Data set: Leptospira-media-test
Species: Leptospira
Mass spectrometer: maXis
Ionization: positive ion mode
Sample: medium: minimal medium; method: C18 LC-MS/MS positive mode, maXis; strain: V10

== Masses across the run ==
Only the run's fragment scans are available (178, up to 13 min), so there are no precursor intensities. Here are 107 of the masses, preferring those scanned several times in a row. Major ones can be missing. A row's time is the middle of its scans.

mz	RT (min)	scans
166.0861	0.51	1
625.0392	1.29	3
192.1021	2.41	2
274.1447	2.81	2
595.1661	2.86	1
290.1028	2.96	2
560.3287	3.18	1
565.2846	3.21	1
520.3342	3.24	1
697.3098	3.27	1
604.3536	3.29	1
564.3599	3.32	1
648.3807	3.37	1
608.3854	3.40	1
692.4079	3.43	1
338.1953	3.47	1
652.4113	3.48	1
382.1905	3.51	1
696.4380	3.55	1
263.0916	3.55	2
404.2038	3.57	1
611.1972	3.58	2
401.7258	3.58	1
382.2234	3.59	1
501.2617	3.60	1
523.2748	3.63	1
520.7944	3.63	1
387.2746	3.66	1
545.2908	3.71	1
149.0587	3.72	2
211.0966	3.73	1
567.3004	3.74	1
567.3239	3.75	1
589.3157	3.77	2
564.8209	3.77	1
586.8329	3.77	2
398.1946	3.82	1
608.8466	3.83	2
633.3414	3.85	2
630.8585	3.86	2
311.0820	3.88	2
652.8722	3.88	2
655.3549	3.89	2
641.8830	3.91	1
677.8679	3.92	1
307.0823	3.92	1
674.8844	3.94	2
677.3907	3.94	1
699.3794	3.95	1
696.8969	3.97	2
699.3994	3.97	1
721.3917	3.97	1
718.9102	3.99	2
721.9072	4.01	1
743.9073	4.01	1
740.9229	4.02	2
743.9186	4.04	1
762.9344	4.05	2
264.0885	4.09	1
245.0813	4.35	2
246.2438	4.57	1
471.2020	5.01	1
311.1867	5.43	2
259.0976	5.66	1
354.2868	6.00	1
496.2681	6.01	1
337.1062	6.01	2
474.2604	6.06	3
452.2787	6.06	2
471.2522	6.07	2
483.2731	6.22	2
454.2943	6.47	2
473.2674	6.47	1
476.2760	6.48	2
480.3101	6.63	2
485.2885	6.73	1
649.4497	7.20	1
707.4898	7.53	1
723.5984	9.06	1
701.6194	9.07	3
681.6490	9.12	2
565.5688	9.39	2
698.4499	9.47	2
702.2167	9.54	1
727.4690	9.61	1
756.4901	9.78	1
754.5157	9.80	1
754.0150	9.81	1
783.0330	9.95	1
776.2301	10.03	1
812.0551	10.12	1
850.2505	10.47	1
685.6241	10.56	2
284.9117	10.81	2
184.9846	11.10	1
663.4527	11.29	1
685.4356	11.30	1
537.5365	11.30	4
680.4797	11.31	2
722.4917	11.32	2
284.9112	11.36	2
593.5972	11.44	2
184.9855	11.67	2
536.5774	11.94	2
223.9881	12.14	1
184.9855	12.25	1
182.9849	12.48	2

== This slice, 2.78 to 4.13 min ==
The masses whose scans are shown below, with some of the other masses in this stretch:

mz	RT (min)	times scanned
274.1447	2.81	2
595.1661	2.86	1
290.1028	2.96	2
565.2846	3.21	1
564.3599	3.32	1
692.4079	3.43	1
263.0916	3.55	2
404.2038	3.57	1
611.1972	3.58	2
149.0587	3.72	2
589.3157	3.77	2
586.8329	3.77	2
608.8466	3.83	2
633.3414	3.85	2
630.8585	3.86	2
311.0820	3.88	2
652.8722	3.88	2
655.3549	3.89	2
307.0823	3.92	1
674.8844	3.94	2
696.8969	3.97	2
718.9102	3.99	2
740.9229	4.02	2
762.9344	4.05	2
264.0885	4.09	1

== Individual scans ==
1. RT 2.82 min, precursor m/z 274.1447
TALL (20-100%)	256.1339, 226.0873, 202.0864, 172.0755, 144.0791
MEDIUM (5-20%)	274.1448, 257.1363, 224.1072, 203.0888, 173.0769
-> Ion C16H20NO3+, likely [M+H]+ of C16H19NO3; structure open. Estimated probability 0.93. Class: Quinolines and derivatives.
Ranked candidates: 0.14 COc1c(CC2OC2(C)C)c(=O)n(C)c2ccccc12 as [M+H]+ | 0.11 Edulinine, COc1c(CC(O)C(C)(C)O)c(=O)n(C)c2ccccc12 as [M+H-H2O]+ | 0.11 Orijanone, COc1c(CC(=O)C(C)C)c(=O)n(C)c2ccccc12 as [M+H]+ | 0.06 COc1c2c(nc3c(C)cccc13)OC(C(C)(C)O)C2 as [M+H]+ (in silico) | 0.58 not listed
Peak assignments: 172.0755: C11H10NO+ | 202.0864: C12H12NO2+ loss of C4H8O | 224.1072: C15H14NO+ | 256.1339: C16H18NO2+ loss of H2O | 274.1448: C16H20NO3+ precursor

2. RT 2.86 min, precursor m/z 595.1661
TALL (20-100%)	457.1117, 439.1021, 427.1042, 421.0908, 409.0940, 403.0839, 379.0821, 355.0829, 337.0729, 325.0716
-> C27H30O15, seen as [M+H]+. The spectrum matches Vicenin 2, O=c1cc(-c2ccc(O)cc2)oc2c(C3OC(CO)C(O)C(O)C3O)c(O)c(C3OC(CO)C(O)C(O)C3O)c(O)c12 (MSI level 2). Could also be 5,7-dihydroxy-3-(4-hydroxyphenyl)-6,8-bis[3,4,5-trihydroxy-6-(hydroxymethyl)oxan-2-yl]chromen-4-one (O=c1c(-c2ccc(O)cc2)coc2c(C3OC(CO)C(O)C(O)C3O)c(O)c(C3OC(CO)C(O)C(O)C3O)c(O)c12).
Peak assignments: 325.0716: C18H13O6+ | 403.0839: C16H19O12+ | 409.0940: C15H21O13+ | 427.1042: C15H23O14+ | 457.1117: C23H21O10+

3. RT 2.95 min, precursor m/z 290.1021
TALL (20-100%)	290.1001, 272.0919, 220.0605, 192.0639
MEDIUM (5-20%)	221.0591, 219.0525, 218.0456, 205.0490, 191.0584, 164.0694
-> Composition C15H16NO5+; not identified further. Estimated probability 0.96.
Peak assignments: 164.0694: C9H10NO2+ | 192.0639: C10H10NO3+ loss of C5H6O2 | 205.0490: C11H9O4+ loss of C4H7NO | 219.0525: C11H9NO4+• | 220.0605: C11H10NO4+ loss of C4H6O | 272.0919: C15H14NO4+ loss of H2O | 290.1001: C15H16NO5+ precursor

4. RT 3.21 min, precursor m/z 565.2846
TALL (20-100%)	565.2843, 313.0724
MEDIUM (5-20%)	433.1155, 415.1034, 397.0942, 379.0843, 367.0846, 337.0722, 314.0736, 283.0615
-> Ion C24H46NaO13+, likely [M+Na]+ of C24H46O13; structure open. Another ion of the same compound would help confirm this. Estimated probability 0.91.
Peak assignments: 283.0615: C7H16NaO10+ | 313.0724: C8H18NaO11+ | 337.0722: C10H18NaO11+ | 367.0846: C11H20NaO12+ | 379.0843: C12H20NaO12+ | 397.0942: C12H22NaO13+ | 565.2843: C24H46NaO13+ precursor

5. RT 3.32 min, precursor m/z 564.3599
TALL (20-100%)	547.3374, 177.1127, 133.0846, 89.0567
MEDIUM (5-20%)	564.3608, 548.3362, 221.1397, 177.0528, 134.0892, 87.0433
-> Composition C24H54NO13+; not identified further. A better scan would help confirm this.

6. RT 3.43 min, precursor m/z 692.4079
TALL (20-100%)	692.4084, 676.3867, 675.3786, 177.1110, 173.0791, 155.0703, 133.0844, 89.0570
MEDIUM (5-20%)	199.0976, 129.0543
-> Ion C30H62NO16+, likely [M+NH4]+ of C30H58O16; structure open. Estimated probability 0.92.
Ranked candidates for C30H58O16 [M+NH4]+: 0.08 OCCOCCOCCOCCOCCOCCOC1COC2C(OCCOCCOCCOCCOCCOCCO)COC12 (in silico) | 0.04 O=C(O)CCCCC(=O)OCCOCCOCCOCCOCCOCCOCCOCCOCCOCCOCCOCCO | 0.03 O=C(CCCCC(=O)OCCOCCOCCOCCOCCOCCO)OCCOCCOCCOCCOCCOCCO (in silico) | 0.85 not listed
Peak assignments: 129.0543: C6H9O3+ | 133.0844: C6H13O3+ | 155.0703: C8H11O3+ | 173.0791: C8H13O4+ | 177.1110: C8H17O4+ | 199.0976: C13H13NO+• | 675.3786: C30H59O16+ loss of NH3 | 692.4084: C30H62NO16+ precursor

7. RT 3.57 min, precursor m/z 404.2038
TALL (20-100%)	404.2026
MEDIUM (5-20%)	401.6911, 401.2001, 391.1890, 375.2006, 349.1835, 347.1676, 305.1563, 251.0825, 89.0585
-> By mass alone: 89.0585 C4H9O2+. Possible markers: 89.0585 (polyethylene glycol unit).

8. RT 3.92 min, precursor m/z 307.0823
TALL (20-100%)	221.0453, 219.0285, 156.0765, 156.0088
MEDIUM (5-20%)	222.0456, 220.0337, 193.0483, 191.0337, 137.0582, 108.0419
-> Best ion formula, uncertain: C15H15O7+.

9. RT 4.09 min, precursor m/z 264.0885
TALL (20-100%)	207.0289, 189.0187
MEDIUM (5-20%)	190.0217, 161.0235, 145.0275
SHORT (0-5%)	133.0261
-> Tentative formulas, best first: C13H14NO5+, score 0.52. The first would be C13H13NO5 as [M+H]+. Under C13H14NO5+: fragments: 207.0289 C10H7O5+, 161.0235 C9H5O3+, 145.0275 C9H5O2+.

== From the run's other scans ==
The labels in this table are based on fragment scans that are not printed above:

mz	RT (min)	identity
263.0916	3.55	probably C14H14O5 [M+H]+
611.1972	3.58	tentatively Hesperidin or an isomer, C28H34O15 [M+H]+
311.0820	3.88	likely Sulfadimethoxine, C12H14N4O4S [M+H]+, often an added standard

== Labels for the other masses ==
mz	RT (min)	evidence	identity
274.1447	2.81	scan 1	probably C16H19NO3 [M+H]+
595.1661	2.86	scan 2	putatively Vicenin 2 or an isomer, C27H30O15 [M+H]+
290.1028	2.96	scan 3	C15H16NO5+
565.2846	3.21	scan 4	probably C24H46O13 [M+Na]+
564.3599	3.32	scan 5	probably C24H54NO13+, in a PEG-type series, so probably a contaminant
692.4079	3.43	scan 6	probably C30H58O16 [M+NH4]+
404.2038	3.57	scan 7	no label
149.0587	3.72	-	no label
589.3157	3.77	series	likely a PEG-type polymer or detergent, in a series 44.026 Da apart in neutral mass
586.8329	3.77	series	likely a PEG-type polymer or detergent, in a series 44.026 Da apart in neutral mass
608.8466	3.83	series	likely a PEG-type polymer or detergent, in a series 44.026 Da apart in neutral mass
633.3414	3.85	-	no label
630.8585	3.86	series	likely a PEG-type polymer or detergent, in a series 44.026 Da apart in neutral mass
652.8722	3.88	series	likely a PEG-type polymer or detergent, in a series 44.026 Da apart in neutral mass
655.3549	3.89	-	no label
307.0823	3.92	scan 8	tentatively C15H15O7+
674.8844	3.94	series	likely a PEG-type polymer or detergent, in a series 44.026 Da apart in neutral mass
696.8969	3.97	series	likely a PEG-type polymer or detergent, in a series 44.026 Da apart in neutral mass
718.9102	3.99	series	likely a PEG-type polymer or detergent, in a series 44.026 Da apart in neutral mass
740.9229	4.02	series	likely a PEG-type polymer or detergent, in a series 44.026 Da apart in neutral mass
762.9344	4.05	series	likely a PEG-type polymer or detergent, in a series 44.026 Da apart in neutral mass
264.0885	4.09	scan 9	no label